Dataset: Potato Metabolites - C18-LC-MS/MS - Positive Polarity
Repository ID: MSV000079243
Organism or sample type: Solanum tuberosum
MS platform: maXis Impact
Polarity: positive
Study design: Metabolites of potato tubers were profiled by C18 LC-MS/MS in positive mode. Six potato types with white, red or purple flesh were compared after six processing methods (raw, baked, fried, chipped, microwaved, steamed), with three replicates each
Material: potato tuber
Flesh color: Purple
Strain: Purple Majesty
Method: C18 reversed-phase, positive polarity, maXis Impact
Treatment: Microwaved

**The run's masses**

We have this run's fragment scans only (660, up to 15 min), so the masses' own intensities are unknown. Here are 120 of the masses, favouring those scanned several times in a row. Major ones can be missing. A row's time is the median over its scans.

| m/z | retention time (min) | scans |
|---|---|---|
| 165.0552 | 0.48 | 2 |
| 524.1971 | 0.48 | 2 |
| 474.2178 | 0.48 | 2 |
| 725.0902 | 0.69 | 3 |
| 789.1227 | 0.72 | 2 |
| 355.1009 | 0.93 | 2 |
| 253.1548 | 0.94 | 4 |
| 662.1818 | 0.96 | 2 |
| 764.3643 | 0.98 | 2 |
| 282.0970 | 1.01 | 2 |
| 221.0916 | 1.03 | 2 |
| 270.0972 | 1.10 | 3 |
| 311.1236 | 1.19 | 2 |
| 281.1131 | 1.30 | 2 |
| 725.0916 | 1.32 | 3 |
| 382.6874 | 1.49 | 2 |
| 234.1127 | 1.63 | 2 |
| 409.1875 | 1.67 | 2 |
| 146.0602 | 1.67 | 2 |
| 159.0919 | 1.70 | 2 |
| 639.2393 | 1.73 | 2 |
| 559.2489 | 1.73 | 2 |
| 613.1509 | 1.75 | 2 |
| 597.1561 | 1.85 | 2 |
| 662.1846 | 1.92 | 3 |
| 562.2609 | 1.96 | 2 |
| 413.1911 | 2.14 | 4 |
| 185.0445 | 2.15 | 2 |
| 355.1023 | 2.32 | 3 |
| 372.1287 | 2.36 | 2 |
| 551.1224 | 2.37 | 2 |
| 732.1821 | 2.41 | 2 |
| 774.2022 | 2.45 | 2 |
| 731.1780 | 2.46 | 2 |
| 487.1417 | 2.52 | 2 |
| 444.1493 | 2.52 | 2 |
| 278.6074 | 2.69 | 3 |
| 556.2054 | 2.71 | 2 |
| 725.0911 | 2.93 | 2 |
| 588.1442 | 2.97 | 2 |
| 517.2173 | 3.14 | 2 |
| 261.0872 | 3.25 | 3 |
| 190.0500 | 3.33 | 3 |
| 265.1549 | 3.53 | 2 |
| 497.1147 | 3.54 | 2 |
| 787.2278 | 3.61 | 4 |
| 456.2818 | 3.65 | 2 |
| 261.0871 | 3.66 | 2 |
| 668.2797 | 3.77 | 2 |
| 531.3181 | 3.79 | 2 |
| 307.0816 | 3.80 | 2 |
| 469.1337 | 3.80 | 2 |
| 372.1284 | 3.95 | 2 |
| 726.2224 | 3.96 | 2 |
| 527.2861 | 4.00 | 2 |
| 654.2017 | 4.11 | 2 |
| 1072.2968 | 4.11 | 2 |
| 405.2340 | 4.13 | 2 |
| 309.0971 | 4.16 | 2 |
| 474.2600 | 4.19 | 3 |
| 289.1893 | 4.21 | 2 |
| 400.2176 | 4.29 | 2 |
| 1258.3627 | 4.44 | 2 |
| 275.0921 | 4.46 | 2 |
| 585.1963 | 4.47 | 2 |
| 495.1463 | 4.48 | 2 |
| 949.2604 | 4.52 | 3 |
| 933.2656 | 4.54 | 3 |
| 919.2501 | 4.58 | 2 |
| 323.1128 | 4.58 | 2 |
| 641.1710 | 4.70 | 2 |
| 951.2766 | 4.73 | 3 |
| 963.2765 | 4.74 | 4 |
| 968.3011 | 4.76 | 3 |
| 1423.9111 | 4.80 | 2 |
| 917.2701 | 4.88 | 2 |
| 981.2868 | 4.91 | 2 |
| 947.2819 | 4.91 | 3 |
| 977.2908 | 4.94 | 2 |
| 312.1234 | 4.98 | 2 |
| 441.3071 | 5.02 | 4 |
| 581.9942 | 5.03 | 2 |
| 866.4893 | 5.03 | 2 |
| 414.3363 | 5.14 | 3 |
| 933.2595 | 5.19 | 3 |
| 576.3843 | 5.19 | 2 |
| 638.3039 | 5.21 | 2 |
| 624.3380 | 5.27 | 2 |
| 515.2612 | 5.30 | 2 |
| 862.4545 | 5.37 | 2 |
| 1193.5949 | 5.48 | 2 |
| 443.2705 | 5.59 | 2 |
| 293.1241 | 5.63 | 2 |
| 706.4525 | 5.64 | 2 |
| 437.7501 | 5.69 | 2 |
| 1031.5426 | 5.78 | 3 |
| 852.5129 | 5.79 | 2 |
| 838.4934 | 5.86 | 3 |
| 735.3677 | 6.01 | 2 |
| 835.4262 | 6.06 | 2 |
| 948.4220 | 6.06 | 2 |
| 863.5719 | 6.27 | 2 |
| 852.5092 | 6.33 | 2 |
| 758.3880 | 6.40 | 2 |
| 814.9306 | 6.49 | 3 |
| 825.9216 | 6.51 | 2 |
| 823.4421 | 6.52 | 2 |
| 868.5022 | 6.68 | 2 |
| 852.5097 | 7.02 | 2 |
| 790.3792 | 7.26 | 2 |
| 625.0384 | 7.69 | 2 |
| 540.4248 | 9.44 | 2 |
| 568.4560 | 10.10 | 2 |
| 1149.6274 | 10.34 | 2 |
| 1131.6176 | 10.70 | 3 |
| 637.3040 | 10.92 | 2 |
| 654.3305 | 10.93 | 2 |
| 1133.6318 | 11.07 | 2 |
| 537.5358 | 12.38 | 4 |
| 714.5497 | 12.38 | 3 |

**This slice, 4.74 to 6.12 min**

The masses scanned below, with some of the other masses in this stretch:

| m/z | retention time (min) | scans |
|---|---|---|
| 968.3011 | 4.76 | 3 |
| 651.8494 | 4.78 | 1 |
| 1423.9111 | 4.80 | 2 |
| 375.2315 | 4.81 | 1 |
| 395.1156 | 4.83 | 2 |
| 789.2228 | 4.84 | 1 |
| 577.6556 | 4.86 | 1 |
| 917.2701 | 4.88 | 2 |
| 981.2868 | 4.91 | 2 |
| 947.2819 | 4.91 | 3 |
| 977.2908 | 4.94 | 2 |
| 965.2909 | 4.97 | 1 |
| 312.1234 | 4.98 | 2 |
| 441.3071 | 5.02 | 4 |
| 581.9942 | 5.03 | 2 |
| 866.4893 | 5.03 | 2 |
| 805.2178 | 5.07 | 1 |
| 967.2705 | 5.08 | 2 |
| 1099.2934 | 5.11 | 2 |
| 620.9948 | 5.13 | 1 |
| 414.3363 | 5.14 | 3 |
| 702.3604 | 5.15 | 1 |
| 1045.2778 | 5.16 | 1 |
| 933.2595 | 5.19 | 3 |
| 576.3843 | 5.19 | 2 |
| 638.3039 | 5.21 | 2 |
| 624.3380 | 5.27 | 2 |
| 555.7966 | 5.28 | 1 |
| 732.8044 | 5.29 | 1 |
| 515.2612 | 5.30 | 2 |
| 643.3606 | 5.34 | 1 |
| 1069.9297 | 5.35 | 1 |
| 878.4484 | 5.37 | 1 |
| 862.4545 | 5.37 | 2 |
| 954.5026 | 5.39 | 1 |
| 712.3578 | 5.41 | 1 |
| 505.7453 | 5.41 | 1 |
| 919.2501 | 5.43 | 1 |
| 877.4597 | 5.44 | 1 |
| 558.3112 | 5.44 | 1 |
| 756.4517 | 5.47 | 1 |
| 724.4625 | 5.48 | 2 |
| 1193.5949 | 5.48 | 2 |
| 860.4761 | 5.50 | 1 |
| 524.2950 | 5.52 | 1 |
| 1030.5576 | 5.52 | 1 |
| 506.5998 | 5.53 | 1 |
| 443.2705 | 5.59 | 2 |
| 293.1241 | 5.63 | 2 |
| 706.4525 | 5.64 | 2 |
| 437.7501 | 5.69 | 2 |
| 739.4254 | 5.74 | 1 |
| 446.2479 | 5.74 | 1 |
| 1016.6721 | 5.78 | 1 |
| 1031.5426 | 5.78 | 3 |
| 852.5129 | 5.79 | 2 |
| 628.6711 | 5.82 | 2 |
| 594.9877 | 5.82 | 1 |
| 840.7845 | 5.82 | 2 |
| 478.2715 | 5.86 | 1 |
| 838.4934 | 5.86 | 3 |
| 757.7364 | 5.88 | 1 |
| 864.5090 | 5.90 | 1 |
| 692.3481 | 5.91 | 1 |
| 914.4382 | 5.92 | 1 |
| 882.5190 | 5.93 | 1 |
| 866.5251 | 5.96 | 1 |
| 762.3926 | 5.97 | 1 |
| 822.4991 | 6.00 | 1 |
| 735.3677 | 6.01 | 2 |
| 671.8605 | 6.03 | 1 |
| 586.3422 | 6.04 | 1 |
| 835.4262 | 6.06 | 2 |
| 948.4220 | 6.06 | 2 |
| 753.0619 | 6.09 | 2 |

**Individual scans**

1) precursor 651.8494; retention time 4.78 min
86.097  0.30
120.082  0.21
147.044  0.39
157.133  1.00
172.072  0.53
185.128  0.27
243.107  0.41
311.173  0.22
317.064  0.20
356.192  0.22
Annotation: Low-mass fragments fit 120.082 C8H10N+, 86.097 C5H12N+. Often a marker: 120.082 (phenylalanine immonium); isomers are possible. Formula: undetermined. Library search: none.

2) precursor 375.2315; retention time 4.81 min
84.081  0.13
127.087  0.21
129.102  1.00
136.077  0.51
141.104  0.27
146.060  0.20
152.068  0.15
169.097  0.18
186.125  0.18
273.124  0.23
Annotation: Low-mass fragments fit 136.077 C8H10NO+, 84.081 C5H10N+. Often a marker: 136.077 (tyrosine immonium); isomers are possible. Formula: undetermined. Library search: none.

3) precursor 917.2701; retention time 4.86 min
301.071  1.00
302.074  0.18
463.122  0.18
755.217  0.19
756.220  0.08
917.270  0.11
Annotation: C43H49O22, [M]+, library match (level 2). SMILES O1C(COC2OC(C)C(OC(=O)C=Cc3ccc(O)cc3)C(O)C2O)C(O)C(O)C(O)C1Oc1cc2c(OC3OC(CO)C(O)C(O)C3O)cccc2[o+]c1-c1cc(O)c(O)c(OC)c1 A positional isomer or stereoisomer could give the same spectrum.
Annotated peaks: m/z 301.071 C16H13O6+; m/z 463.122 C22H23O11+; m/z 755.217 C37H39O17+; m/z 917.270 precursor

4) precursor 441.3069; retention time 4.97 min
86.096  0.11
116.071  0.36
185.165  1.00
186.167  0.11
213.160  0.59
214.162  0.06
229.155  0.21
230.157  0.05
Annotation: C22H41N4O5+; most likely C22H40N4O5 as [M+H]+. No structure assigned.
Annotated peaks: m/z 86.096 C5H12N+; m/z 116.071 C5H10NO2+; m/z 185.165 C10H21N2O+; m/z 213.160 C11H21N2O2+; m/z 229.155 C11H21N2O3+

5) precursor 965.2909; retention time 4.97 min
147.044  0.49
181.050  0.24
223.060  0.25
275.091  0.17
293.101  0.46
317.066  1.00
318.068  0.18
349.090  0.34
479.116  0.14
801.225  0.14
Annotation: Best ion formula, uncertain: C44H53O24+.
Annotated peaks: m/z 147.044 C9H7O2+; m/z 181.050 C9H9O4+; m/z 223.060 C11H11O5+; m/z 275.091 C15H15O5+; m/z 293.101 C15H17O6+; m/z 317.066 C16H13O7+; m/z 349.090 C17H17O8+

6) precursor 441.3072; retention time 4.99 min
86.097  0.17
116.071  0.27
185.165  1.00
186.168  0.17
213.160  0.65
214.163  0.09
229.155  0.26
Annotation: C22H41N4O5+; most likely C22H40N4O5 as [M+H]+. No structure assigned.
Annotated peaks: m/z 86.097 C5H12N+; m/z 116.071 C5H10NO2+; m/z 185.165 C10H21N2O+; m/z 213.160 C11H21N2O2+; m/z 229.155 C11H21N2O3+

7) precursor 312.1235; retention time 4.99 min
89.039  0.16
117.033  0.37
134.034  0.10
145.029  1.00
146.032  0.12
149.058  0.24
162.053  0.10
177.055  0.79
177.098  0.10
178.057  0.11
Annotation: Ion formula C18H18NO4+; adduct and structure open. Class: Cinnamic acids and derivatives.
Annotated peaks: m/z 89.039 C7H5+; m/z 117.033 C8H5O+; m/z 145.029 C9H5O2+; m/z 177.055 C10H9O3+

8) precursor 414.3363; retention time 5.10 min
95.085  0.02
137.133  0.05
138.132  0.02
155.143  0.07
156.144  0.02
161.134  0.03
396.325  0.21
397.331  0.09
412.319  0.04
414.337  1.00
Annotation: C27H44NO2+; most likely C27H43NO2 as [M+H]+. No structure assigned.
Ranked candidates for C27H43NO2 [M+H]+: 0.41 Rubijervine, CC1CCC2C(C)C3C(CC4C5CC=C6CC(O)CCC6(C)C5CC(O)C43C)N2C1; 0.07 CC1CCC2N(C1)CC1C3CC4C(CC=C5CC(O)CCC54C)C3CCC1C2(C)O; 0.04 CC1C2CCC3C(CC4C3CC=C3CC(O)CCC34C)C2CN2CC(C)(O)CCC12 (in silico); 0.48 not listed
Annotated peaks: m/z 95.085 C7H11+; m/z 137.133 C10H17+; m/z 155.143 C10H19O+; m/z 161.134 C12H17+; m/z 396.325 C27H42NO+; m/z 414.337 precursor

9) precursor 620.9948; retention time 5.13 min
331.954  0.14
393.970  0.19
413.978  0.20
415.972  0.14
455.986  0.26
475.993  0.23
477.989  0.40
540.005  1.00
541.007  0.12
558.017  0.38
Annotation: Reads as inorganic or metal-containing ion.

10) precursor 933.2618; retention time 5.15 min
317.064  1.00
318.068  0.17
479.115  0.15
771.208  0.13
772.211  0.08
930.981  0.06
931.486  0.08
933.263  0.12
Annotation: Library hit: Petunidin-3-coumaroyl rutinoside-5-glucoside; C43H49O23; [M]+; COc1cc(-c2[o+]c3cc(O)cc(OC4OC(CO)C(O)C(O)C4O)c3cc2OC2OC(COC3OC(C)C(OC(=O)C=Cc4ccc(O)cc4)C(O)C3O)C(O)C(O)C2O)cc(O)c1O. A positional isomer or stereoisomer could give the same spectrum. Belongs to Phenylpropanoids and polyketides / Flavonoids.
Annotated peaks: m/z 317.064 C16H13O7+; m/z 771.208 C37H39O18+; m/z 933.263 precursor

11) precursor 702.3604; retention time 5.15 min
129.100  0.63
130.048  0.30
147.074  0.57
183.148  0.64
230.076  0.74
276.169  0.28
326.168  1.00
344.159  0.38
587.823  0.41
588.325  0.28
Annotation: Formula: undetermined. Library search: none.

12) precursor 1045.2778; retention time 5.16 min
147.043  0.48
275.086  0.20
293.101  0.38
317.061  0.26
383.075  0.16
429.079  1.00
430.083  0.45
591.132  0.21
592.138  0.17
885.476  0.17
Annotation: Ion formula C48H53O26+; adduct and structure open.
Annotated peaks: m/z 293.101 C15H17O6+; m/z 383.075 C20H15O8+; m/z 429.079 C21H17O10+

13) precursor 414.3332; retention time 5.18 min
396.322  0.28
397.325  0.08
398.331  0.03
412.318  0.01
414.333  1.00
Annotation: Best ion formula, uncertain: C27H44NO2+. A better scan would help confirm this.

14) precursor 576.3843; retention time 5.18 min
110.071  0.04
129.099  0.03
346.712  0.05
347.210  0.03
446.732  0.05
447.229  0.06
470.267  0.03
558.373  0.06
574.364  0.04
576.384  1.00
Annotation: Neutral losses: H2O to 558.373. Formula: undetermined. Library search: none.

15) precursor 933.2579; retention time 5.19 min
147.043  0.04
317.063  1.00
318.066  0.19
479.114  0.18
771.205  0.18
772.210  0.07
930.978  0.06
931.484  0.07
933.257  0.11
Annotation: [M]+ of Petunidin-3-coumaroyl rutinoside-5-glucoside (C43H49O23); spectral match. COc1cc(-c2[o+]c3cc(O)cc(OC4OC(CO)C(O)C(O)C4O)c3cc2OC2OC(COC3OC(C)C(OC(=O)C=Cc4ccc(O)cc4)C(O)C3O)C(O)C(O)C2O)cc(O)c1O A positional isomer or stereoisomer could give the same spectrum. (Phenylpropanoids and polyketides > Flavonoids).
Annotated peaks: m/z 317.063 C16H13O7+; m/z 479.114 C29H19O7+; m/z 933.257 precursor

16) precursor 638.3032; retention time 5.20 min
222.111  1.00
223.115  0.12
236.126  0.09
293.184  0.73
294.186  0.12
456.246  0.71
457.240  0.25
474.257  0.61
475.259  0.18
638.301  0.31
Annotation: [M+H]+ of C34H43N3O9; best candidate, uncertain: O=C(CCc1ccc(O)c(O)c1)NCCCCN(CCCNC(=O)CCc1ccc(O)c(O)c1)C(=O)CCc1ccc(O)c(O)c1. Class: Phenols.
Ranked candidates for C34H43N3O9 [M+H]+: 0.52 O=C(CCc1ccc(O)c(O)c1)NCCCCN(CCCNC(=O)CCc1ccc(O)c(O)c1)C(=O)CCc1ccc(O)c(O)c1; 0.03 O=C(CCc1ccc(O)c(O)c1)NCCCNCCCCN(C(=O)CCc1ccc(O)c(O)c1)C(=O)CCc1ccc(O)c(O)c1 (in silico); 0.45 not listed
Annotated peaks: m/z 222.111 C12H16NO3+; m/z 236.126 C13H18NO3+; m/z 293.184 C16H25N2O3+; m/z 638.301 precursor

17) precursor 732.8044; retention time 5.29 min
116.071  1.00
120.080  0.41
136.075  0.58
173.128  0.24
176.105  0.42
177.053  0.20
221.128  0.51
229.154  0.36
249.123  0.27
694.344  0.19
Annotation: Low-mass fragments fit 116.071 C5H10NO2+. Formula: undetermined. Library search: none.

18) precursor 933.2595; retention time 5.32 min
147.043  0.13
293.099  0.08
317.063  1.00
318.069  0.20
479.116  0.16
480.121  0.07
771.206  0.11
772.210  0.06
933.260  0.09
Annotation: Level 3: C43H49O23 | [M]+ | Petunidin-3-coumaroyl rutinoside-5-glucoside or isomer | COc1cc(-c2[o+]c3cc(O)cc(OC4OC(CO)C(O)C(O)C4O)c3cc2OC2OC(COC3OC(C)C(OC(=O)C=Cc4ccc(O)cc4)C(O)C3O)C(O)C(O)C2O)cc(O)c1O. Compound class: Flavonoids.

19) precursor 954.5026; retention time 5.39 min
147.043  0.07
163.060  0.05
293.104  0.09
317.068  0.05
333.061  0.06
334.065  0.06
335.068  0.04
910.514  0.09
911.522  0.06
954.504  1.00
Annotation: Neutral losses: CO2 to 910.514. Formula: undetermined. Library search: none.

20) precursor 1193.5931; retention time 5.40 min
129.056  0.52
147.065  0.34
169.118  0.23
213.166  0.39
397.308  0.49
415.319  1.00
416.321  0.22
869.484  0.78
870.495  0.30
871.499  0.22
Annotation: C57H93O26+; most likely C57H92O26 as [M+H]+. No structure assigned. Class: Steroids and steroid derivatives.
Ranked candidates: 0.07 CC1=C(CCC(C)COC2OC(CO)C(O)C(O)C2O)OC2CC3C4CC=C5CC(OC6OC(CO)C(O)C(OC7OC(C)C(OC8OC(CO)C(O)C(O)C8O)C(O)C7O)C6OC6OC(C)C(O)C(O)C6O)CCC5(C)C4CCC3(C)C12 as [M+H]+; 0.05 CC(CCC1(O)OC2CC3C4CC=C5CC(OC6OC(CO)C(OC7OC(CO)C(O)C(OC8OC(C)C(O)C(O)C8O)C7O)C(O)C6OC6OC(C)C(O)C(O)C6O)CCC5(C)C4CCC3(C)C2C1C)COC1OC(CO)C(O)C(O)C1O as [M+H-H2O]+; 0.04 CC1=C(CCC(C)COC2OC(COC3OC(CO)C(O)C(O)C3O)C(O)C(O)C2O)OC2CC3C4CC=C5CC(OC6OC(CO)C(OC7OC(C)C(O)C(O)C7O)C(O)C6OC6OC(C)C(O)C(O)C6O)CCC5(C)C4CCC3(C)C12 as [M+H]+; 0.84 not listed
Annotated peaks: m/z 147.065 C6H11O4+; m/z 397.308 C27H41O2+; m/z 415.319 C27H43O3+; m/z 869.484 C45H73O16+; m/z 871.499 C45H75O16+

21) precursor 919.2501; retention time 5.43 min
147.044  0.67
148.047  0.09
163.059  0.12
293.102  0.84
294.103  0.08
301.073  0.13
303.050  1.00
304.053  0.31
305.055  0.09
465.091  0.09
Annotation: Ion formula C42H47O23+; adduct and structure open. Class: Flavonoids.
Annotated peaks: m/z 147.044 C9H7O2+; m/z 163.059 C6H11O5+; m/z 293.102 C15H17O6+; m/z 303.050 C15H11O7+

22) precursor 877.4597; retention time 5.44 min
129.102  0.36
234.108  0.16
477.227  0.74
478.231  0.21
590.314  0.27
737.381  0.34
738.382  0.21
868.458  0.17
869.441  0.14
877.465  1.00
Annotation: Formula: undetermined. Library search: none.

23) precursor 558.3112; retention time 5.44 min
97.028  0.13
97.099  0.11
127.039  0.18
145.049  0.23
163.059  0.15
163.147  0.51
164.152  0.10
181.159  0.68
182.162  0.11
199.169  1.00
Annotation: C24H48NO13+; most likely C24H44O13 as [M+NH4]+. No structure assigned.
Annotated peaks: m/z 97.028 C5H5O2+; m/z 127.039 C6H7O3+; m/z 145.049 C6H9O4+; m/z 163.059 C6H11O5+; m/z 163.147 C12H19+; m/z 181.159 C12H21O+; m/z 199.169 C12H23O2+

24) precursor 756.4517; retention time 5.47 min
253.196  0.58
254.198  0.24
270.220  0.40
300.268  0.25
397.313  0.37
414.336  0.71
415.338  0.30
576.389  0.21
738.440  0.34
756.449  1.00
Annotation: Neutral losses: H2O to 738.440, C6H12O6 to 576.389. Formula candidates: C37H67NNaO13+, score 0.18. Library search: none.

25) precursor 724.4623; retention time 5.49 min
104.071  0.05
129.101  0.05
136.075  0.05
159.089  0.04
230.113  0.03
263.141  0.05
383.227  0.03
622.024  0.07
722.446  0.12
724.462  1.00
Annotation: Low-mass fragments fit 104.071 C4H10NO2+. Formula: undetermined. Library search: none.

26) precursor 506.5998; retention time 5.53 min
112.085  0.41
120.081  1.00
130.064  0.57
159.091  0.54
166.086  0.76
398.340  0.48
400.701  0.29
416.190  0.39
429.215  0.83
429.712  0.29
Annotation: Low-mass fragments fit 159.091 C10H11N2+, 120.081 C8H10N+. Often a marker: 159.091 (tryptophan immonium), 120.081 (phenylalanine immonium); isomers are possible. Formula: undetermined. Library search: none.

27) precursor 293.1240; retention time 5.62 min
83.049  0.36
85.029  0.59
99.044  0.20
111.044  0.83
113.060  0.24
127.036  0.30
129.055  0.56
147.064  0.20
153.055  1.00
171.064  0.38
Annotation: Ion formula C12H21O8+; adduct and structure open.
Annotated peaks: m/z 83.049 C5H7O+; m/z 85.029 C4H5O2+; m/z 99.044 C5H7O2+; m/z 111.044 C6H7O2+; m/z 113.060 C6H9O2+; m/z 129.055 C6H9O3+; m/z 147.064 C6H11O4+; m/z 153.055 C8H9O3+; m/z 171.064 C8H11O4+

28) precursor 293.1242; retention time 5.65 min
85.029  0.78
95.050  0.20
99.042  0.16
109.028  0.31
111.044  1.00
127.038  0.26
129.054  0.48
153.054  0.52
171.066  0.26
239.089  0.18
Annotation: Ion formula C12H21O8+; adduct and structure open.
Annotated peaks: m/z 85.029 C4H5O2+; m/z 95.050 C6H7O+; m/z 109.028 C6H5O2+; m/z 111.044 C6H7O2+; m/z 127.038 C6H7O3+; m/z 129.054 C6H9O3+; m/z 153.054 C8H9O3+; m/z 171.066 C8H11O4+; m/z 239.089 C12H15O5+

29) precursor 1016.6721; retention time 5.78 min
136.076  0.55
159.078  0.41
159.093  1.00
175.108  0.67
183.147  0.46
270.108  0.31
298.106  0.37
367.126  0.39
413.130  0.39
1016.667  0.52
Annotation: Low-mass fragments fit 136.076 C8H10NO+. Often a marker: 136.076 (tyrosine immonium); isomers are possible. Formula: undetermined. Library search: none.

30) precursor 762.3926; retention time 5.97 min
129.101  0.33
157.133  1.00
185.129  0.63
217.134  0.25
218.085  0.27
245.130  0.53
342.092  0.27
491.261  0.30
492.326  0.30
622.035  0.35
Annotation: Formula: undetermined. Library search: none.

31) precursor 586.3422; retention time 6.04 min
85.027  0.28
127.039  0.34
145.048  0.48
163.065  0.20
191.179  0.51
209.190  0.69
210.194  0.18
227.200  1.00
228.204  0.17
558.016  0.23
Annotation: C26H52NO13+; most likely C26H48O13 as [M+NH4]+. No structure assigned. A better scan would help confirm this.
Annotated peaks: m/z 85.027 C4H5O2+; m/z 127.039 C6H7O3+; m/z 191.179 C14H23+; m/z 209.190 C14H25O+; m/z 227.200 C14H27O2+

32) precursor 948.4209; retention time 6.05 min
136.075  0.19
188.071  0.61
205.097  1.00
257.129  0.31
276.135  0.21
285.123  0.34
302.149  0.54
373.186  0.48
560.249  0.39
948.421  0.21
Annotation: Best ion formula, uncertain: C49H58N9O11+.
Annotated peaks: m/z 136.075 C8H10NO+; m/z 188.071 C11H10NO2+; m/z 205.097 C11H13N2O2+; m/z 257.129 C15H17N2O2+; m/z 276.135 C14H18N3O3+; m/z 285.123 C16H17N2O3+; m/z 948.421 precursor

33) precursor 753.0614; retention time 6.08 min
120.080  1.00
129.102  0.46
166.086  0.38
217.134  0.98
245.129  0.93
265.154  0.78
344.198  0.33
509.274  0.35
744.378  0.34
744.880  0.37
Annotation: Low-mass fragments fit 120.080 C8H10N+. Often a marker: 120.080 (phenylalanine immonium); isomers are possible. Formula: undetermined. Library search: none.

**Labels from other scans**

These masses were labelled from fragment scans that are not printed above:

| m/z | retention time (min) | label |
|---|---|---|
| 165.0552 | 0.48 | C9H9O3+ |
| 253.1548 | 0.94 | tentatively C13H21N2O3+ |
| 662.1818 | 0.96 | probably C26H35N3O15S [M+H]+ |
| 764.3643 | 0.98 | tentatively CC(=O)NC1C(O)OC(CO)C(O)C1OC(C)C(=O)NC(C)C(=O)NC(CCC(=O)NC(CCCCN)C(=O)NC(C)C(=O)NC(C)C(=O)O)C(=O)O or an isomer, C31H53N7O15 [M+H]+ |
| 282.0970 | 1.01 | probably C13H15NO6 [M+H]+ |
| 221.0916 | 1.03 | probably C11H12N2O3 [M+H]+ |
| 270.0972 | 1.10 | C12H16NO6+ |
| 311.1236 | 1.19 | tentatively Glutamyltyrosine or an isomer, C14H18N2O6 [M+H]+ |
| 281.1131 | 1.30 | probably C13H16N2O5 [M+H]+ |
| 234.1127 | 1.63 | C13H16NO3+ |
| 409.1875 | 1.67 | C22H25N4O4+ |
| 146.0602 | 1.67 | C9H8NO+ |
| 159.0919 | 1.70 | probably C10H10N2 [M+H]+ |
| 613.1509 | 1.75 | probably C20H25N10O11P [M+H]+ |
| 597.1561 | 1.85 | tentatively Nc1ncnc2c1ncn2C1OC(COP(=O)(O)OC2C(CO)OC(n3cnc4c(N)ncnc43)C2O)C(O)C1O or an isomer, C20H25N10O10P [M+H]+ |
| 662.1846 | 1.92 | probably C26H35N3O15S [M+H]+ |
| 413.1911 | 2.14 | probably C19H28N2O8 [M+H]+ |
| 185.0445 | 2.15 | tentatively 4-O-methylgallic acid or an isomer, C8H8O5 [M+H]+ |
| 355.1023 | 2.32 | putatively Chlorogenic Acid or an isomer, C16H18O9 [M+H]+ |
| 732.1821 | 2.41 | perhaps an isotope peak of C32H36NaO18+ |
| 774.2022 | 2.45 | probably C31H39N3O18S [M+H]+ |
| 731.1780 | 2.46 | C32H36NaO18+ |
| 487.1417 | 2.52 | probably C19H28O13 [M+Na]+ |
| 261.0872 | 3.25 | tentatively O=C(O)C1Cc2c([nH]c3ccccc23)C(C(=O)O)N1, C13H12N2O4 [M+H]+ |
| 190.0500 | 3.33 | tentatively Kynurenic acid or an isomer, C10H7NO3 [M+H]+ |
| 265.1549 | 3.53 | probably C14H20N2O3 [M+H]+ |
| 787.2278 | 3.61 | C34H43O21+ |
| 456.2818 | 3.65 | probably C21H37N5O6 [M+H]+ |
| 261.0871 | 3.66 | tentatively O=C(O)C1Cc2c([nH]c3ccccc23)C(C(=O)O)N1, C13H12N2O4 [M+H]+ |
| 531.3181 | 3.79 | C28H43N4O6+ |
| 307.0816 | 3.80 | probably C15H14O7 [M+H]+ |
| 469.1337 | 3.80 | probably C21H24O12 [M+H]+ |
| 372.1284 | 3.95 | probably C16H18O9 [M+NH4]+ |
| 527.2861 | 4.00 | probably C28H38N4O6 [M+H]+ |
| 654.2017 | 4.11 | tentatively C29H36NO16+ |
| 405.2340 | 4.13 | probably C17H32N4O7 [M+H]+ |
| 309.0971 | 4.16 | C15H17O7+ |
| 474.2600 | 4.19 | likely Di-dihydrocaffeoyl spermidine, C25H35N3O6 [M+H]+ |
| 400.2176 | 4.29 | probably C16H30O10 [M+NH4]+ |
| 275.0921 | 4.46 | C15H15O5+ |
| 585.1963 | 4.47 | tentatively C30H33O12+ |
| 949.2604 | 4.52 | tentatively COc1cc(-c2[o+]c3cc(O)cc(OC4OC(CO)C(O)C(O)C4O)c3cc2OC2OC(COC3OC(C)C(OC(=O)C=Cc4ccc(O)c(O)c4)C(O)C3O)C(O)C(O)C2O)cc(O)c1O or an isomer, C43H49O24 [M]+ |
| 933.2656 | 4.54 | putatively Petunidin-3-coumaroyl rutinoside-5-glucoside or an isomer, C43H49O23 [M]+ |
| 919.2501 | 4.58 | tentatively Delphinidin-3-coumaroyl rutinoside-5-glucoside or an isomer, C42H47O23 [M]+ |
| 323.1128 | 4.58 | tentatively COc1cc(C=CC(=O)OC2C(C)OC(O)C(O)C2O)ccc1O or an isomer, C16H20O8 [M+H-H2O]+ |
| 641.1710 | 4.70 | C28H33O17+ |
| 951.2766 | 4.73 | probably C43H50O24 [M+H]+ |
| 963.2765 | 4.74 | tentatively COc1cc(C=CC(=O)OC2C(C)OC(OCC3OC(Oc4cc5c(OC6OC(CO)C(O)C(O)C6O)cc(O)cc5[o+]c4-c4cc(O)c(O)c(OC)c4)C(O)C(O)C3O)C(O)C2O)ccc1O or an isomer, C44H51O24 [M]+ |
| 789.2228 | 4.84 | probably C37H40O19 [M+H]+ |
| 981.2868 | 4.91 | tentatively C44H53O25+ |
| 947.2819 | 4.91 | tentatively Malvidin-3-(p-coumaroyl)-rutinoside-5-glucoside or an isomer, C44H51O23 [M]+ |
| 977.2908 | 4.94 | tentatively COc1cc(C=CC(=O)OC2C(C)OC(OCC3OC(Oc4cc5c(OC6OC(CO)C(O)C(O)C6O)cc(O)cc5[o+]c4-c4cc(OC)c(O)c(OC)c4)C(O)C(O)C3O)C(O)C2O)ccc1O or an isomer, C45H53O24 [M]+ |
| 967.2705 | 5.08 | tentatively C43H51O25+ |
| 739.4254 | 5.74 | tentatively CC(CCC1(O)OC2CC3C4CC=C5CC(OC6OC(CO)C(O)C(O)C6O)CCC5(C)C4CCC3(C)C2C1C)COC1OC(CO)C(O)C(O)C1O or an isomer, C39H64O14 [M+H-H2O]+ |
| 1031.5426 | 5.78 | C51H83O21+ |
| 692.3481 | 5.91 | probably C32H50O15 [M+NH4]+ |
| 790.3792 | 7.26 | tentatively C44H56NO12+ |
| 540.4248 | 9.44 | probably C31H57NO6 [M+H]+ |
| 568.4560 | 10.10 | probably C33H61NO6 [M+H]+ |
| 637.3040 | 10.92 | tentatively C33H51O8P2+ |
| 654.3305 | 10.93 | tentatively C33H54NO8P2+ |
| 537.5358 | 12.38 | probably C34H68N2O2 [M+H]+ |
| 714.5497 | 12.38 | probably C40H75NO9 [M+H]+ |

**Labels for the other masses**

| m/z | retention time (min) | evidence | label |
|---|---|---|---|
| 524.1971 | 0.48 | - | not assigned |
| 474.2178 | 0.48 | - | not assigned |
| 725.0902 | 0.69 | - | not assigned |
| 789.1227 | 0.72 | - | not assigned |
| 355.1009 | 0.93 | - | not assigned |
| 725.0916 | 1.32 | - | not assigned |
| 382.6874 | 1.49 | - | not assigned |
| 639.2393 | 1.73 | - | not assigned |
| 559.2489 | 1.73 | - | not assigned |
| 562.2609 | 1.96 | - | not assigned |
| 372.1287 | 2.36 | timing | probably [M+NH4]+ of the molecule that gives 355.1023 (putatively Chlorogenic Acid or an isomer) |
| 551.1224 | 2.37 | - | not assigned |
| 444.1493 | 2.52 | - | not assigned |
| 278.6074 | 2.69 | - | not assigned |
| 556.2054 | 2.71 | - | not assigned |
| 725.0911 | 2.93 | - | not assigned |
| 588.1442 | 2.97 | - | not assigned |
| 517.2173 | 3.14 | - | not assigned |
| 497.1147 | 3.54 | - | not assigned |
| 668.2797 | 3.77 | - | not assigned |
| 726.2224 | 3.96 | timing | probably [2M+NH4]+ of the molecule that gives 372.1284 (C16H18O9) |
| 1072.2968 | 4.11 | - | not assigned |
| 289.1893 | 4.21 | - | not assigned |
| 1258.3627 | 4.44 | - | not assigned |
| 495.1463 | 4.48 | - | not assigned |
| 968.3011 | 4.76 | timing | probably [M+NH4]+ of the molecule that gives 951.2766 (C43H50O24) |
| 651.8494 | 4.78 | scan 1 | not assigned |
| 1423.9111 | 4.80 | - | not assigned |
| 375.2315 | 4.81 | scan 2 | not assigned |
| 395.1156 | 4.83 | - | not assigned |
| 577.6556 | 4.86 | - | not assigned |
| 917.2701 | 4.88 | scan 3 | putatively COc1cc(-c2[o+]c3cccc(OC4OC(CO)C(O)C(O)C4O)c3cc2OC2OC(COC3OC(C)C(OC(=O)C=Cc4ccc(O)cc4)C(O)C3O)C(O)C(O)C2O)cc(O)c1O or an isomer, C43H49O22 [M]+ |
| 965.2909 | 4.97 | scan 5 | tentatively C44H53O24+ |
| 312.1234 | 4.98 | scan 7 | C18H18NO4+ |
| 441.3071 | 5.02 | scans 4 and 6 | probably C22H40N4O5 [M+H]+ |
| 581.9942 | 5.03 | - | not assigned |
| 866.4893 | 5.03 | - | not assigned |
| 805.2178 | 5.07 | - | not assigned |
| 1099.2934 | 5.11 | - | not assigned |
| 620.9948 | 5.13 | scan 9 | probably an inorganic or metal-containing ion |
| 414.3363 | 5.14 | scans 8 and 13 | probably C27H43NO2 [M+H]+ |
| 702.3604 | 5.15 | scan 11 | not assigned |
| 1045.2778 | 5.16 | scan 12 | C48H53O26+ |
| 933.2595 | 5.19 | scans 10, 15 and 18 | putatively Petunidin-3-coumaroyl rutinoside-5-glucoside or an isomer, C43H49O23 [M]+ |
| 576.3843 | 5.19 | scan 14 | not assigned |
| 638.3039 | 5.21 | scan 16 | tentatively O=C(CCc1ccc(O)c(O)c1)NCCCCN(CCCNC(=O)CCc1ccc(O)c(O)c1)C(=O)CCc1ccc(O)c(O)c1, C34H43N3O9 [M+H]+ |
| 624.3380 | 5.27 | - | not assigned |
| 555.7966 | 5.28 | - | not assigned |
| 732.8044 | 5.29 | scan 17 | not assigned |
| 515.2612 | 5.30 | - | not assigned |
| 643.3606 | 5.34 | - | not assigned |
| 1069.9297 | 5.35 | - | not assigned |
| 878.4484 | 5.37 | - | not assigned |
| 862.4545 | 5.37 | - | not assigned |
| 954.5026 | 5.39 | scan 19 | not assigned |
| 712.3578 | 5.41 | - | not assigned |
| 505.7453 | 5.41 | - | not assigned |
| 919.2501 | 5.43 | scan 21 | C42H47O23+ |
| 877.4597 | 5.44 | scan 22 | not assigned |
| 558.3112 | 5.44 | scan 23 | probably C24H44O13 [M+NH4]+ |
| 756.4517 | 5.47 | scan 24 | not assigned |
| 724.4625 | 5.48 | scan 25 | not assigned |
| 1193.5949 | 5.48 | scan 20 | probably C57H92O26 [M+H]+ |
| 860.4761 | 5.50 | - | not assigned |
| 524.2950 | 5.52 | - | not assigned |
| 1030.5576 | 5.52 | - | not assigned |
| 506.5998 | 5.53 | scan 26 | not assigned |
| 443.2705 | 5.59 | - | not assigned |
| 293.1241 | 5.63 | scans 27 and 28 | C12H21O8+ |
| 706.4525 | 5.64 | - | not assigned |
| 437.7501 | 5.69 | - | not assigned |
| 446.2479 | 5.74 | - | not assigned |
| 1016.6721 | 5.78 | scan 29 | not assigned |
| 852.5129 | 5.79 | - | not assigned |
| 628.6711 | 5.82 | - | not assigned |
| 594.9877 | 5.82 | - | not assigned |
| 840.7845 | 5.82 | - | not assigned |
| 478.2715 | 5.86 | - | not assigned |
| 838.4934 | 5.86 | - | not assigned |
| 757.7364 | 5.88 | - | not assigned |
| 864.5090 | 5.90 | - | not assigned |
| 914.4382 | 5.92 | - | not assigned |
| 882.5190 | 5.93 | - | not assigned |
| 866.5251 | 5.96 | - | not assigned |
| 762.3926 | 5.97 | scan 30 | not assigned |
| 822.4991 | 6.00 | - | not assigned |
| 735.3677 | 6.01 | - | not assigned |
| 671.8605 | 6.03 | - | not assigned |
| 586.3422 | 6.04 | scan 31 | probably C26H48O13 [M+NH4]+ |
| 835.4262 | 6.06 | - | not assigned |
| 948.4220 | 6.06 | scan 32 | tentatively C49H58N9O11+ |
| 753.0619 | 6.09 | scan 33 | not assigned |
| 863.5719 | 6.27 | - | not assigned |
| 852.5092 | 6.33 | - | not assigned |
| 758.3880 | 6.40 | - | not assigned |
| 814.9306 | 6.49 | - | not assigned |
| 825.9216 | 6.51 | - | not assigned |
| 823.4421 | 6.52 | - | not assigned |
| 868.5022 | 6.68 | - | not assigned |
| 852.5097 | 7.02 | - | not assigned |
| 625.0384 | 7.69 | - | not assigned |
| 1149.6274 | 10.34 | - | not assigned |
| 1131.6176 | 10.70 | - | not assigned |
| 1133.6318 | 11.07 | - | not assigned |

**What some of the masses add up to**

- At 2.32 min, 2 masses probably come from one molecule, putatively Chlorogenic Acid or an isomer (C16H18O9): 355.1023 [M+H]+ and 372.1287 [M+NH4]+.
- At 3.95 min, 2 masses probably come from one molecule, C16H18O9: 372.1284 [M+NH4]+ and 726.2224 [2M+NH4]+.
- At 4.73 min, 2 masses probably come from one molecule, C43H50O24: 951.2766 [M+H]+ and 968.3011 [M+NH4]+.